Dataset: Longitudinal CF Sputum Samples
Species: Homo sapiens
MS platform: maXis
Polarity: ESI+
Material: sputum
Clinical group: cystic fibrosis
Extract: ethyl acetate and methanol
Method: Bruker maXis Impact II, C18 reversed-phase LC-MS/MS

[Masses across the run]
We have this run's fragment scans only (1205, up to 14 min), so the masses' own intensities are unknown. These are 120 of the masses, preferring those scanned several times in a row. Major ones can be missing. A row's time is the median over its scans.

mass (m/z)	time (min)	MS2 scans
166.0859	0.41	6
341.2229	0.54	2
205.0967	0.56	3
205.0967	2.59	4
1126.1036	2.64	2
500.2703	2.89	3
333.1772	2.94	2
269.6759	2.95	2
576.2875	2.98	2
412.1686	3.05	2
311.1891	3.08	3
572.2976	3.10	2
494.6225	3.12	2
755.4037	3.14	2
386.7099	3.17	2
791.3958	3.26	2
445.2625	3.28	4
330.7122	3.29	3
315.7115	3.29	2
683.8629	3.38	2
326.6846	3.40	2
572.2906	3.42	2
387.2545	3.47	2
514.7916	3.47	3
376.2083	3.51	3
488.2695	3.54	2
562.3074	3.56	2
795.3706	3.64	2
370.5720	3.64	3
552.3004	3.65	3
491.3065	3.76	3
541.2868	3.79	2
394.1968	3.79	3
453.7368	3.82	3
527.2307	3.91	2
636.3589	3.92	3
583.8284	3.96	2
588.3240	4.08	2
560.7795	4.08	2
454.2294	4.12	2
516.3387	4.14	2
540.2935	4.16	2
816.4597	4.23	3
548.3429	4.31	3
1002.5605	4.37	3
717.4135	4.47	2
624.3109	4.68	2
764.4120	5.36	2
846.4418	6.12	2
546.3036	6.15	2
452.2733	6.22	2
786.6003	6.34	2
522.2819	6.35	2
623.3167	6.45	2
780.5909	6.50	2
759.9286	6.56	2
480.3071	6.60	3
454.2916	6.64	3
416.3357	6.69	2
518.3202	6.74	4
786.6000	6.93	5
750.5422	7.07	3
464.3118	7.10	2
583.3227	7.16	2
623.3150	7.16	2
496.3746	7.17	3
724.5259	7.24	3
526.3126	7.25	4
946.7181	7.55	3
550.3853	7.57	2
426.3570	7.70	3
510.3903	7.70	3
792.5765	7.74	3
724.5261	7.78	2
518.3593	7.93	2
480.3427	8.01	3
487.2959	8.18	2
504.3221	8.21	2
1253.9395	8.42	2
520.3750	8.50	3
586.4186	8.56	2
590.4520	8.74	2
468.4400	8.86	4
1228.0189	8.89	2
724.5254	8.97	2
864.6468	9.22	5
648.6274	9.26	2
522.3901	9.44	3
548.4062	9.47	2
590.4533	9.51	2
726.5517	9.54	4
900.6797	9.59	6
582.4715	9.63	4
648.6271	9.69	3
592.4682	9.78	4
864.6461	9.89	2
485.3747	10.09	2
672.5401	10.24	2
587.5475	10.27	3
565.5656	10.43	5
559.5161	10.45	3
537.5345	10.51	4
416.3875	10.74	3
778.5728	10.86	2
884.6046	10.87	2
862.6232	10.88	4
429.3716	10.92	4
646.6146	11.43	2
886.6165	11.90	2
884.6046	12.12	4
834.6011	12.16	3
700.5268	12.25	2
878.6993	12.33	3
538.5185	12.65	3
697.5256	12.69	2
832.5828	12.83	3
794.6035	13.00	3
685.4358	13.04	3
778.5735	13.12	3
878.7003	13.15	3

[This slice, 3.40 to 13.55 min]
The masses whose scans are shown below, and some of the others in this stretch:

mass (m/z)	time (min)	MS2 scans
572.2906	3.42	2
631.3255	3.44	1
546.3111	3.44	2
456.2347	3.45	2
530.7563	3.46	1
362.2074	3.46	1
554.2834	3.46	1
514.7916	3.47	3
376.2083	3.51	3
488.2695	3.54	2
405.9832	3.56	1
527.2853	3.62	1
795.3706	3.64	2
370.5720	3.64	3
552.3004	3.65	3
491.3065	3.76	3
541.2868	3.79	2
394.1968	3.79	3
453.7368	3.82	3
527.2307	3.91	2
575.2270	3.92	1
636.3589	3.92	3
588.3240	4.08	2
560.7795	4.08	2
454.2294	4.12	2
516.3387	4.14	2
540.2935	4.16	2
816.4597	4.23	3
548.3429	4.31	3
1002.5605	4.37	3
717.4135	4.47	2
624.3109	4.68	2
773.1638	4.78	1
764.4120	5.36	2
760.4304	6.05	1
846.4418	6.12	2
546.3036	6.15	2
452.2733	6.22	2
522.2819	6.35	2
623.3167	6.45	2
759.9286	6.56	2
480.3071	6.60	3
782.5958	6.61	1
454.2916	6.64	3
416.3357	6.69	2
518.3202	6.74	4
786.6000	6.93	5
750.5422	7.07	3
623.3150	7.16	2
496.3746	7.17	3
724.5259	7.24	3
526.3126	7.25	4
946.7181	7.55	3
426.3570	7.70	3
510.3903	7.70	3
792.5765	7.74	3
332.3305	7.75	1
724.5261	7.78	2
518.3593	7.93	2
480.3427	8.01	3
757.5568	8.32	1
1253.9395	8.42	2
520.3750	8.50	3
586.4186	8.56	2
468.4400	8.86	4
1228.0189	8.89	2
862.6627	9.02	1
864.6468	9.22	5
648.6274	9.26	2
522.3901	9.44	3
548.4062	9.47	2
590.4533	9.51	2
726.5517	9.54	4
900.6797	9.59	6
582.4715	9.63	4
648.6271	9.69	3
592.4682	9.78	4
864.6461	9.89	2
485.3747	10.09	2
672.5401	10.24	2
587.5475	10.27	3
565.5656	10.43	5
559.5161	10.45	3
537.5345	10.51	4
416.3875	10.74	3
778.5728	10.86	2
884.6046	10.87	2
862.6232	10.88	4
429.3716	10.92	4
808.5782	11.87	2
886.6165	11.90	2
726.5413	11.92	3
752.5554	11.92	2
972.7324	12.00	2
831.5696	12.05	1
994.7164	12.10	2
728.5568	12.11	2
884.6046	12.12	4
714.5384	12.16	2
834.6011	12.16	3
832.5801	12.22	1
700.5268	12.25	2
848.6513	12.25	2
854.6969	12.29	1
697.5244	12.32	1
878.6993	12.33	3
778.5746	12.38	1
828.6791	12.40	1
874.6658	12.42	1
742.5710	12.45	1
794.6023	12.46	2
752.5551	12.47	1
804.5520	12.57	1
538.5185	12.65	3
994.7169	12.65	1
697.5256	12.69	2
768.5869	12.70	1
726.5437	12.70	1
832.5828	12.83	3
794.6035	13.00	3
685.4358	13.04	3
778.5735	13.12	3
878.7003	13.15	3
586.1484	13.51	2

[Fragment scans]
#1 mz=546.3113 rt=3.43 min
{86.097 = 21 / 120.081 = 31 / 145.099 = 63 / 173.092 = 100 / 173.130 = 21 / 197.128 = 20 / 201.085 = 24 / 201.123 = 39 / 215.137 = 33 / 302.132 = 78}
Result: Fragments with one fitting formula: 173.092 C7H13N2O3+, 120.081 C8H10N+, 86.097 C5H12N+. Commonly read as 120.081 (phenylalanine immonium), 86.097 (leucine or isoleucine immonium), though other structures fit.

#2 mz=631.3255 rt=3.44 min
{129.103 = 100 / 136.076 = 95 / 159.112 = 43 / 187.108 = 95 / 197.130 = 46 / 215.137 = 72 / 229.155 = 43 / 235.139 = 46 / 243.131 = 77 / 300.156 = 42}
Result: Fragments with one fitting formula: 136.076 C8H10NO+, 129.103 C6H13N2O+. Commonly read as 136.076 (tyrosine immonium), though other structures fit.

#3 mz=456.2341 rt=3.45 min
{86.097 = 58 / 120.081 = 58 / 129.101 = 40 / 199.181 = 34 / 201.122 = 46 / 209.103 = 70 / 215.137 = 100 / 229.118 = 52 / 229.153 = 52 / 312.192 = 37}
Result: Fragments with one fitting formula: 120.081 C8H10N+, 86.097 C5H12N+. Commonly read as 120.081 (phenylalanine immonium), 86.097 (leucine or isoleucine immonium), though other structures fit.

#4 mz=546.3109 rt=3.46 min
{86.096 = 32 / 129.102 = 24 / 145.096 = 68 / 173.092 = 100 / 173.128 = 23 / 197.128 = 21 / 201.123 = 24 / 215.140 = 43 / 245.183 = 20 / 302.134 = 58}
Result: Fragments with one fitting formula: 173.092 C7H13N2O3+, 145.096 C6H13N2O2+, 129.102 C6H13N2O+, 86.096 C5H12N+. Commonly read as 86.096 (leucine or isoleucine immonium), though other structures fit.

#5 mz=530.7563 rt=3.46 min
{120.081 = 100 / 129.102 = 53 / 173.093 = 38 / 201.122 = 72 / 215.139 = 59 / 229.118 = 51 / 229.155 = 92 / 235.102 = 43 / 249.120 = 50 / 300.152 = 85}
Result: Fragments with one fitting formula: 129.102 C6H13N2O+, 120.081 C8H10N+. Commonly read as 120.081 (phenylalanine immonium), though other structures fit.

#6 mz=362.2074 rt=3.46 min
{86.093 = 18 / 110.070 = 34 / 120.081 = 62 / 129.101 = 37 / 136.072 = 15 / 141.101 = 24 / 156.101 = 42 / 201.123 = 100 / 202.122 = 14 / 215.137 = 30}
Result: C19H28N3O4+; most likely C19H27N3O4 as [M+H]+. No structure assigned. A better scan would help confirm this. Confidence 0.76.
Chance of each structure:
- Phe-Pro-Val, CC(C)C(NC(=O)C1CCCN1C(=O)C(N)Cc1ccccc1)C(=O)O as [M+H]+, p=25%
- Phe-Ile-Thr, CCC(C)C(NC(=O)C(N)Cc1ccccc1)C(=O)NC(C(=O)O)C(C)O as [M+H-H2O]+, p=4%
- not listed, p=71%
Peaks:
- 120.081 = C8H10N+
- 136.072 = C3H10N3O3+
- 156.101 = C8H14NO2+
- 201.123 = C9H17N2O3+
- 202.122 = C13H16NO+

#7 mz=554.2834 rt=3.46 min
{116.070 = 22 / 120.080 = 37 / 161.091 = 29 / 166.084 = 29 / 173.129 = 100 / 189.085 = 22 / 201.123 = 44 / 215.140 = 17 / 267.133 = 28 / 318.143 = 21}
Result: C25H40N5O9+; most likely C25H39N5O9 as [M+H]+. No structure assigned. Confidence 0.78.
Peaks:
- 116.070 = C5H10NO2+
- 120.080 = C8H10N+
- 173.129 = C8H17N2O2+
- 201.123 = C9H17N2O3+

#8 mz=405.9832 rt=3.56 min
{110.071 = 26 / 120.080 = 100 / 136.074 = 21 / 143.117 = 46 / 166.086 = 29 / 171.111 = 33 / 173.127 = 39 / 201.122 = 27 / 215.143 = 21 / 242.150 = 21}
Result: Fragments with one fitting formula: 110.071 C5H8N3+. Commonly read as 110.071 (histidine immonium), though other structures fit.

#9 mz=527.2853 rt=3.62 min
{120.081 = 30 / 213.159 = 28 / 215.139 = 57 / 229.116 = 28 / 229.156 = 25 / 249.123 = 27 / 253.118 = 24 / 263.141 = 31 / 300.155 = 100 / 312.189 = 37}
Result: Fragments with one fitting formula: 120.081 C8H10N+. Commonly read as 120.081 (phenylalanine immonium), though other structures fit.

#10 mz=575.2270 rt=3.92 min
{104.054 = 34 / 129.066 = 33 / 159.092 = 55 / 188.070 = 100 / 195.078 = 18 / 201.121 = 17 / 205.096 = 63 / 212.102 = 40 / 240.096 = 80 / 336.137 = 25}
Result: C26H35N6O7S+; most likely C26H34N6O7S as [M+H]+. No structure assigned. Confidence 0.96.
Chance of each structure for C26H34N6O7S [M+H]+:
- CSCCC(NC(=O)C(CCC(N)=O)NC(=O)C1CCC(=O)N1)C(=O)NC(Cc1c[nH]c2ccccc12)C(=O)O (in silico), p=22%
- not listed, p=78%
Peaks:
- 129.066 = C5H9N2O2+
- 159.092 = C10H11N2+
- 188.070 = C11H10NO2+
- 205.096 = C9H11N5O+•
- 212.102 = C7H12N6O2+•
- 336.137 = C16H22N3O3S+

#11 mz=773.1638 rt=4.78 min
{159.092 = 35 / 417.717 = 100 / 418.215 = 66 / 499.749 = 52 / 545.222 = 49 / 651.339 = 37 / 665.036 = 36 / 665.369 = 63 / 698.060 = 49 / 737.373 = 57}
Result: Fragments with one fitting formula: 159.092 C10H11N2+. Commonly read as 159.092 (tryptophan immonium), though other structures fit.

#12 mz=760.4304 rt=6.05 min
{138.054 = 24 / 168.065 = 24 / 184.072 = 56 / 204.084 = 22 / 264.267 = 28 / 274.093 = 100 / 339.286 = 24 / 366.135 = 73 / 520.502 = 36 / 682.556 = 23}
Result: Fragments with one fitting formula: 168.065 C8H10NO3+.

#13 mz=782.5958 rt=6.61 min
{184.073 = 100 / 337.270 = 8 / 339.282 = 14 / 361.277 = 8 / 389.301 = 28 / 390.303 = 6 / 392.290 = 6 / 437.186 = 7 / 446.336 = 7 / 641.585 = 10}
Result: Ion formula probably C45H83NO7P+.

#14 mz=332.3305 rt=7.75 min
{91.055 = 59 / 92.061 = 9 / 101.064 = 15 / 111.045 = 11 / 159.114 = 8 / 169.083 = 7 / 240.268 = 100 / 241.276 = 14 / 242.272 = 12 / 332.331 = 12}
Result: Benzyl-dimethyl-tetradecylammonium, CCCCCCCCCCCCCC[N+](C)(C)Cc1ccccc1 or a close isomer (C23H42N, [M]+). Confidence 0.91.
Peaks:
- 91.055 = C7H7+
- 240.268 = C16H34N+ (loss of C7H8)
- 332.331 = C23H42N+ (precursor)

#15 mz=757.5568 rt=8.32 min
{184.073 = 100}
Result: Likely the lipid PC 34:3 (C42H78NO8P, [M+H]+). What was isolated is the M+1 isotope of that ion. Confidence 0.71.

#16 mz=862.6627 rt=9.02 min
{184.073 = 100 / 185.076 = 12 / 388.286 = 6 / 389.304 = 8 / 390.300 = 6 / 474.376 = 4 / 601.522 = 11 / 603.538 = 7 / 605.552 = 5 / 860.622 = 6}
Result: Formula only (level 4): ion C51H93NO7P+; adduct uncertain.
Peaks:
- 184.073 = C5H15NO4P+
- 388.286 = C24H38NO3+
- 389.304 = C25H41O3+
- 390.300 = C24H40NO3+

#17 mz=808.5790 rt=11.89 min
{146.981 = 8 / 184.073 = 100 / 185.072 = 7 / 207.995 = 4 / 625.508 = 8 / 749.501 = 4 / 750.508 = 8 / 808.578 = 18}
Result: Ion formula probably C44H84NNaO8P+. A better scan would help confirm this. Confidence 0.88.

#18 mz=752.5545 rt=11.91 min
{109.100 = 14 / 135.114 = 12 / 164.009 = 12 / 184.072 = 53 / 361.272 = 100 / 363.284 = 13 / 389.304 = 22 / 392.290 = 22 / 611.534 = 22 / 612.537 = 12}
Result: Ion formula probably C41H80NNaO7P+. Confidence 0.58.
Peaks:
- 109.100 = C8H13+
- 164.009 = C2H8NNaO4P+
- 361.272 = C21H38NaO3+
- 389.304 = C25H41O3+

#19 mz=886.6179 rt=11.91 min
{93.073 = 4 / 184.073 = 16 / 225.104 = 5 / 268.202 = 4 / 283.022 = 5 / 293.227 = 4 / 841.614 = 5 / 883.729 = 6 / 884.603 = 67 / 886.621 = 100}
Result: Ion formula probably C46H89NNaO13+. This ion alone may not settle the call.

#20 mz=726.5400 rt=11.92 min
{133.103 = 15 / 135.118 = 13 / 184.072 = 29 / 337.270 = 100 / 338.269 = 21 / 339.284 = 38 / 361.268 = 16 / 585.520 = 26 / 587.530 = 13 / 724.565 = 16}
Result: The ion is C41H77NO7P+. A better scan would help confirm this.

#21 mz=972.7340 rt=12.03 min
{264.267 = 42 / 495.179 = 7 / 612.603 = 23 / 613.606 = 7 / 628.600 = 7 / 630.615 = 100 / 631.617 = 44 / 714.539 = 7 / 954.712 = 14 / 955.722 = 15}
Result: The ion is C54H102NO13+.

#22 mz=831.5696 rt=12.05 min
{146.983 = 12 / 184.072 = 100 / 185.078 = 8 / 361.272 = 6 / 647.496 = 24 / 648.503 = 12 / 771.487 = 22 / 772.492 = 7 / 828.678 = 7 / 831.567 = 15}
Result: Ion formula probably C46H82NNaO8P+. What was isolated is the M+1 isotope of that ion. Confidence 0.89.

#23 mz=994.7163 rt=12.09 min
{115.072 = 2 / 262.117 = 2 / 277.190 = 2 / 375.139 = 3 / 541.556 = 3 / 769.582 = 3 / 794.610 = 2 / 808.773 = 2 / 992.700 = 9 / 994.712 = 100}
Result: Ion formula probably C54H101NNaO13+. This ion alone may not settle the call.

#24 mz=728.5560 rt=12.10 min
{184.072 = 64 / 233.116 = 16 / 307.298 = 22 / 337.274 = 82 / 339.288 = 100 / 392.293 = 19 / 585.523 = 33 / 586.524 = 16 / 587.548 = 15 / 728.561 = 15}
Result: Ion formula probably C41H79NO7P+.

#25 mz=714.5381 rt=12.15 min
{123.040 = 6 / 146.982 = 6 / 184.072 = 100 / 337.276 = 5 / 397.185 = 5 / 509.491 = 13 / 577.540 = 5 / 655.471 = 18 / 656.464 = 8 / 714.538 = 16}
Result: Ion formula probably C38H78NNaO7P+. A better scan would help confirm this. Confidence 0.62.
Peaks:
- 146.982 = C2H5NaO4P+
- 509.491 = C33H65O3+
- 656.464 = C34H68NNaO7P+ (loss of C4H10)
- 714.538 = C38H78NNaO7P+ (precursor)

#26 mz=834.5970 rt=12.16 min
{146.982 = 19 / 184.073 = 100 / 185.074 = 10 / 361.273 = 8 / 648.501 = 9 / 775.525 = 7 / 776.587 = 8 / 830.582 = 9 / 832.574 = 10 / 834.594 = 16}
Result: Tentatively the lipid PC 40:6 (C48H84NO8P, [M+H]+). Confidence 0.56.
Peaks:
- 184.073 = C5H15NO4P+
- 361.273 = C23H37O3+
- 775.525 = C45H76O8P+ (loss of C3H9N)
- 834.594 = C48H85NO8P+ (precursor)

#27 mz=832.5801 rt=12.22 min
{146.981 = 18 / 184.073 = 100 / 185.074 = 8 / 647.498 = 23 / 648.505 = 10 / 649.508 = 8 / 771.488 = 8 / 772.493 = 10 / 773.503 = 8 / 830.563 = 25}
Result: Likely the lipid PC 40:7 (C48H82NO8P, [M+H]+). A better scan would help confirm this. Confidence 0.84.
Peaks:
- 184.073 = C5H15NO4P+
- 647.498 = C36H72O7P+

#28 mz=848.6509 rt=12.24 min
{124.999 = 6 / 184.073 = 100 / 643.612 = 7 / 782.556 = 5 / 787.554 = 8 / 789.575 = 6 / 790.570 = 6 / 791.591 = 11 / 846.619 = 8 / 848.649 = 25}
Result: C50H91NO7P+; most likely C50H90NO7P as [M+H]+. No structure assigned. Confidence 0.83.
Peaks:
- 124.999 = C2H6O4P+
- 184.073 = C5H15NO4P+
- 848.649 = C50H91NO7P+ (precursor)

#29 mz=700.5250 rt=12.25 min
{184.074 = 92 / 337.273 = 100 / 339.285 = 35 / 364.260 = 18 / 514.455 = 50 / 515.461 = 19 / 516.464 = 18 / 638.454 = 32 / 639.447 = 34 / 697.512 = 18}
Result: Ion formula probably C39H75NO7P+.

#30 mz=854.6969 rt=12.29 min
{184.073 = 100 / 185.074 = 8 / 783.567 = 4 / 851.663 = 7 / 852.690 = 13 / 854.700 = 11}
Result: C50H97NO7P+; most likely C50H96NO7P as [M+H]+. No structure assigned. A better scan would help confirm this. Confidence 0.71.
Peaks:
- 184.073 = C5H15NO4P+
- 854.700 = C50H97NO7P+ (precursor)

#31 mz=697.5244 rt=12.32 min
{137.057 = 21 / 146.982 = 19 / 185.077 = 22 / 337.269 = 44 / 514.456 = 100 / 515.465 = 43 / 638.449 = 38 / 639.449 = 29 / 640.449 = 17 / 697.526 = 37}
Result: Ion formula probably C37H75N2NaO6P+.

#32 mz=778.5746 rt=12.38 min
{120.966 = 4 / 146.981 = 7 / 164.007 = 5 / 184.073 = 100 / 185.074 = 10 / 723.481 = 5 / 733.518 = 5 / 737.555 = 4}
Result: C45H81NO7P+; most likely C45H80NO7P as [M+H]+. No structure assigned. A better scan would help confirm this. Confidence 0.79.
Peaks:
- 184.073 = C5H15NO4P+
- 733.518 = C43H74O7P+ (loss of C2H7N)

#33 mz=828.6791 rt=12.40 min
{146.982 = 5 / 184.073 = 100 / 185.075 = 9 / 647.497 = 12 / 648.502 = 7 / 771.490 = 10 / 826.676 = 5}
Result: C48H95NO7P+; most likely C48H94NO7P as [M+H]+. No structure assigned. A better scan would help confirm this. Confidence 0.79.
Peaks:
- 184.073 = C5H15NO4P+

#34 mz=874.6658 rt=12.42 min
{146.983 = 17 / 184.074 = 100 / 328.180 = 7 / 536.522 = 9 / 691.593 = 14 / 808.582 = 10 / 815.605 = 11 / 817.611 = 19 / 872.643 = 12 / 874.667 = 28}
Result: Likely the lipid PC O-44:7 (C52H92NO7P, [M+H]+). Confidence 0.74.
Peaks:
- 146.983 = C4H4O4P+
- 184.074 = C5H15NO4P+
- 817.611 = C49H86O7P+ (loss of C3H7N)
- 874.667 = C52H93NO7P+ (precursor)

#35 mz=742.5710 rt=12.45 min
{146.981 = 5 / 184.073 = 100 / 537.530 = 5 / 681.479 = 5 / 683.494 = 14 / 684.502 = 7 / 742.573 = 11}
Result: C42H81NO7P+; most likely C42H80NO7P as [M+H]+. No structure assigned. A better scan would help confirm this. Confidence 0.85.
Peaks:
- 184.073 = C5H15NO4P+
- 742.573 = C42H81NO7P+ (precursor)

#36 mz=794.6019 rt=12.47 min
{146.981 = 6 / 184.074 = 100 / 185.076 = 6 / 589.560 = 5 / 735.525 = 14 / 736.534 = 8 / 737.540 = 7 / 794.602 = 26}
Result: Likely the lipid PC O-38:5 (C46H84NO7P, [M+H]+). A better scan would help confirm this. Confidence 0.76.
Peaks:
- 184.074 = C5H15NO4P+
- 794.602 = C46H85NO7P+ (precursor)

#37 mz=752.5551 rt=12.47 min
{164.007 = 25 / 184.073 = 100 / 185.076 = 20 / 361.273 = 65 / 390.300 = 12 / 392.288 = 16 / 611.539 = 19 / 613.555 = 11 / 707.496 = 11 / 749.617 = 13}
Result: Ion formula probably C43H79NO7P+. Confidence 0.62.
Peaks:
- 184.073 = C5H15NO4P+
- 361.273 = C23H37O3+
- 390.300 = C24H40NO3+
- 611.539 = C41H71O3+
- 613.555 = C41H73O3+

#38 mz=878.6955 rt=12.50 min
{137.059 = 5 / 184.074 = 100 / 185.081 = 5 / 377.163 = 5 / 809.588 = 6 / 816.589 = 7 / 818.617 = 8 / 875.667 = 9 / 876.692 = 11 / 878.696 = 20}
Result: C52H97NO7P+; most likely C52H96NO7P as [M+H]+. No structure assigned. A better scan would help confirm this. Confidence 0.81.
Peaks:
- 137.059 = C8H9O2+
- 184.074 = C5H15NO4P+
- 185.081 = C9H13O4+

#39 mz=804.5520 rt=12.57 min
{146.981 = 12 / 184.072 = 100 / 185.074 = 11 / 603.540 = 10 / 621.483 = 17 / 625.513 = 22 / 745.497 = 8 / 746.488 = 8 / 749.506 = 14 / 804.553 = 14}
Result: Likely the lipid PC 38:7 (C46H78NO8P, [M+H]+). Confidence 0.87.
Peaks:
- 184.072 = C5H15NO4P+
- 621.483 = C34H70O7P+
- 804.553 = C46H79NO8P+ (precursor)

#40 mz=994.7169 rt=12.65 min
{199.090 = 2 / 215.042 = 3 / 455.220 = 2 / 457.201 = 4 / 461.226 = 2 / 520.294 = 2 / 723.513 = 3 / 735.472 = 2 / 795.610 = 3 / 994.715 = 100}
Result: Ion formula probably C54H101NNaO13+. This ion alone may not settle the call.

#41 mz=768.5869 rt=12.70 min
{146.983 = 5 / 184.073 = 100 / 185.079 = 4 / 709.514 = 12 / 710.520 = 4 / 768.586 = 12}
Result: Ion formula probably C44H83NO7P+. A better scan would help confirm this. Confidence 0.73.
Peaks:
- 146.983 = C4H4O4P+
- 184.073 = C5H15NO4P+
- 768.586 = C44H83NO7P+ (precursor)

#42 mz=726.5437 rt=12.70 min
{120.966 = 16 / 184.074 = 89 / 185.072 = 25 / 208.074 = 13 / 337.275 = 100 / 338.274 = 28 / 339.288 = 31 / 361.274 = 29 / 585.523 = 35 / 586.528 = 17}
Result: The ion is C41H77NO7P+. A better scan would help confirm this. Confidence 0.94.
Peaks:
- 184.074 = C5H15NO4P+
- 337.275 = C21H37O3+
- 339.288 = C21H39O3+
- 361.274 = C23H37O3+
- 585.523 = C39H69O3+

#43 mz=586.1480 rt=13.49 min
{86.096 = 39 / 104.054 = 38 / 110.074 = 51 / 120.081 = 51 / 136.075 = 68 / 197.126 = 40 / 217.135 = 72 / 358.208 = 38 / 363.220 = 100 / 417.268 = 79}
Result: Fragments with one fitting formula: 136.075 C8H10NO+, 120.081 C8H10N+, 86.096 C5H12N+. Commonly read as 136.075 (tyrosine immonium), 120.081 (phenylalanine immonium), though other structures fit.

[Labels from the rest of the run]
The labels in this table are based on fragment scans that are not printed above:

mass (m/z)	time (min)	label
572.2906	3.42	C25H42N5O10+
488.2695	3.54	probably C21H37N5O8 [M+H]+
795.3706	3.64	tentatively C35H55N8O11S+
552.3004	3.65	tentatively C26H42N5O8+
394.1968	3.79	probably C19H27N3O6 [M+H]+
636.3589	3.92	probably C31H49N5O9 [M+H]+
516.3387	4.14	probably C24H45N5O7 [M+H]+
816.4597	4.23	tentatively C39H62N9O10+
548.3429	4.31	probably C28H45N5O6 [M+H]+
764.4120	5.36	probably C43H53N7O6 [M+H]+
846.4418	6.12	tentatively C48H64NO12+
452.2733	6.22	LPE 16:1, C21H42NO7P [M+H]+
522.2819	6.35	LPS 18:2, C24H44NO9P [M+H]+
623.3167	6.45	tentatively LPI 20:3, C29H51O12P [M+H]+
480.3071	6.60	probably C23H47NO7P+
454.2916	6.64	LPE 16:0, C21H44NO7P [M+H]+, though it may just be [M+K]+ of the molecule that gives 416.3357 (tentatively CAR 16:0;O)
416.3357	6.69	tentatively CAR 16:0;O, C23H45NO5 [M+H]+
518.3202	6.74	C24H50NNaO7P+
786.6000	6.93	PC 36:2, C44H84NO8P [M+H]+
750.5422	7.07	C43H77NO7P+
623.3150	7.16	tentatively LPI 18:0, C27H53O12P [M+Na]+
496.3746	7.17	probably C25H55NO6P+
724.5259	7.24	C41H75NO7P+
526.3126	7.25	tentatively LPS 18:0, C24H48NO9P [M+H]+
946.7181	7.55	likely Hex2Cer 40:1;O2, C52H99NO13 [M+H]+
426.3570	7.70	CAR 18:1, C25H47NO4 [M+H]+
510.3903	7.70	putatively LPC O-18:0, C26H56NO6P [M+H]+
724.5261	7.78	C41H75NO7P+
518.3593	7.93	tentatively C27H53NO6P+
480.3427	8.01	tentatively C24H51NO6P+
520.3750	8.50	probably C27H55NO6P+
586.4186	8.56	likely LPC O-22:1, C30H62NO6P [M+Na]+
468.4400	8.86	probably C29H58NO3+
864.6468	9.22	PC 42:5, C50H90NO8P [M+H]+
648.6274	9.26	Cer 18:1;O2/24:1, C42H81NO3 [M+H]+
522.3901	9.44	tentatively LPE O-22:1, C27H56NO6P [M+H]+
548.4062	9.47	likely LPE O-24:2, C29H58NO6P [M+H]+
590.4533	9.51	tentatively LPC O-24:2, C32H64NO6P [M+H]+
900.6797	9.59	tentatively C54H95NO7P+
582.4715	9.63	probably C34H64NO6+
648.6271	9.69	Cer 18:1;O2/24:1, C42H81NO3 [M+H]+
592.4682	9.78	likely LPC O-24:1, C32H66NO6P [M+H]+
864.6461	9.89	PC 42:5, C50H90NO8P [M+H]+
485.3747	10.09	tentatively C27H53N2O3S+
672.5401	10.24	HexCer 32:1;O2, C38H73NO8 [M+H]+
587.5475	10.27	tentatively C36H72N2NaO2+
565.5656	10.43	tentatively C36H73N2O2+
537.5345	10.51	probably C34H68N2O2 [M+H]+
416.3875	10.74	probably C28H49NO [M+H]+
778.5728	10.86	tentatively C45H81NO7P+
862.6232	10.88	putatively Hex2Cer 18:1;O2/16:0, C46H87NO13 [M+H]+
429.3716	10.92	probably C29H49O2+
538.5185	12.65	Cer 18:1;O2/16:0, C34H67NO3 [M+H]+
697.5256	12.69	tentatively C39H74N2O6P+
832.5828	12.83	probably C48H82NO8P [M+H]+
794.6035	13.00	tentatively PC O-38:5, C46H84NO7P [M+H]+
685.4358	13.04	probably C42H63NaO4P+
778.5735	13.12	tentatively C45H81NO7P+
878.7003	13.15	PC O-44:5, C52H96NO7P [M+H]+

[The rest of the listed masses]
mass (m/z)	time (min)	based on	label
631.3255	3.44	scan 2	unlabelled
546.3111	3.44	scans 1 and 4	unlabelled
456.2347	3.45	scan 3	unlabelled
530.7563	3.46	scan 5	unlabelled
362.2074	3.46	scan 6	probably C19H27N3O4 [M+H]+
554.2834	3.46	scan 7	probably C25H39N5O9 [M+H]+
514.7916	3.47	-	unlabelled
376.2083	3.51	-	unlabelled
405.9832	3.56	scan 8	unlabelled
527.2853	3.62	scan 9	unlabelled
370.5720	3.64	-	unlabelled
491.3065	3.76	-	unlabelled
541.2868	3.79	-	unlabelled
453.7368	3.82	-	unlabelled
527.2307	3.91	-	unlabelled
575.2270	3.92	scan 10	probably C26H34N6O7S [M+H]+
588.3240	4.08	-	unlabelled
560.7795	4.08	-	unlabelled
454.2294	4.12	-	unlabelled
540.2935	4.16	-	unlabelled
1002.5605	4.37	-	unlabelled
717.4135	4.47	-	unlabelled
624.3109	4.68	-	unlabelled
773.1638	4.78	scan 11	unlabelled
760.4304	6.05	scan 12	unlabelled
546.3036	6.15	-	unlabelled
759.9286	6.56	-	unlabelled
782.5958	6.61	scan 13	perhaps an isotope peak of C45H83NO7P+
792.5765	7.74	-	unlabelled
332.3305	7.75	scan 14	Benzyl-dimethyl-tetradecylammonium or an isomer, C23H42N [M]+, usually a lab contaminant
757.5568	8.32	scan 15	perhaps an isotope peak of C42H79NO8P+
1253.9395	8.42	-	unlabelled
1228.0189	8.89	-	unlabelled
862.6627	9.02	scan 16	C51H93NO7P+
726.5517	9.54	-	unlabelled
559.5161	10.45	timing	probably [M+Na]+ of the molecule that gives 537.5345 (C34H68N2O2)
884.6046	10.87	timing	probably [M+Na]+ of the molecule that gives 862.6232 (putatively Hex2Cer 18:1;O2/16:0)
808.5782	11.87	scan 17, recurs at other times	tentatively C44H84NNaO8P+ (perhaps background, or a peak's tail)
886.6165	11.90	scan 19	tentatively C46H89NNaO13+
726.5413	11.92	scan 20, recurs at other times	probably C41H77NO7P+ (perhaps background, or a peak's tail)
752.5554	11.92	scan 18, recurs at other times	tentatively C41H80NNaO7P+ (perhaps background, or a peak's tail)
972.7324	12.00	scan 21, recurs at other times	probably C54H102NO13+ (perhaps background, or a peak's tail)
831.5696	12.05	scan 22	perhaps an isotope peak of C46H82NNaO8P+
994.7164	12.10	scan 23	tentatively C54H101NNaO13+
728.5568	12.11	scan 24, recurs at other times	tentatively C41H79NO7P+ (perhaps background, or a peak's tail)
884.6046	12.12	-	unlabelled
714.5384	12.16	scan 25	tentatively C38H78NNaO7P+
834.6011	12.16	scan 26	tentatively PC 40:6, C48H84NO8P [M+H]+
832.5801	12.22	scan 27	likely PC 40:7, C48H82NO8P [M+H]+
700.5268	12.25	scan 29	tentatively C39H75NO7P+
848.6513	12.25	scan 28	probably C50H90NO7P [M+H]+
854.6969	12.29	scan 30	probably C50H96NO7P [M+H]+
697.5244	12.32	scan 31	tentatively C37H75N2NaO6P+
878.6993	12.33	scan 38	probably C52H96NO7P [M+H]+
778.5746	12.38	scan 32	probably C45H80NO7P [M+H]+
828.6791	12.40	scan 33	probably C48H94NO7P [M+H]+
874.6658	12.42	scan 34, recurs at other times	likely PC O-44:7, C52H92NO7P [M+H]+ (perhaps background, or a peak's tail)
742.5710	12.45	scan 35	probably C42H80NO7P [M+H]+
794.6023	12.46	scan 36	likely PC O-38:5, C46H84NO7P [M+H]+
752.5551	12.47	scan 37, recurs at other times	tentatively C43H79NO7P+ (perhaps background, or a peak's tail)
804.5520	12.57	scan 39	likely PC 38:7, C46H78NO8P [M+H]+
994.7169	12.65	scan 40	tentatively C54H101NNaO13+
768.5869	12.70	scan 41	tentatively C44H83NO7P+
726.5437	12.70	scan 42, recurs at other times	probably C41H77NO7P+ (perhaps background, or a peak's tail)
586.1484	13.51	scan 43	unlabelled

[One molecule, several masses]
- At 10.51 min, 2 masses probably come from one molecule, C34H68N2O2: 537.5345 [M+H]+ and 559.5161 [M+Na]+.
- At 10.88 min, 2 masses probably come from one molecule, putatively Hex2Cer 18:1;O2/16:0 (C46H87NO13): 862.6232 [M+H]+ and 884.6046 [M+Na]+.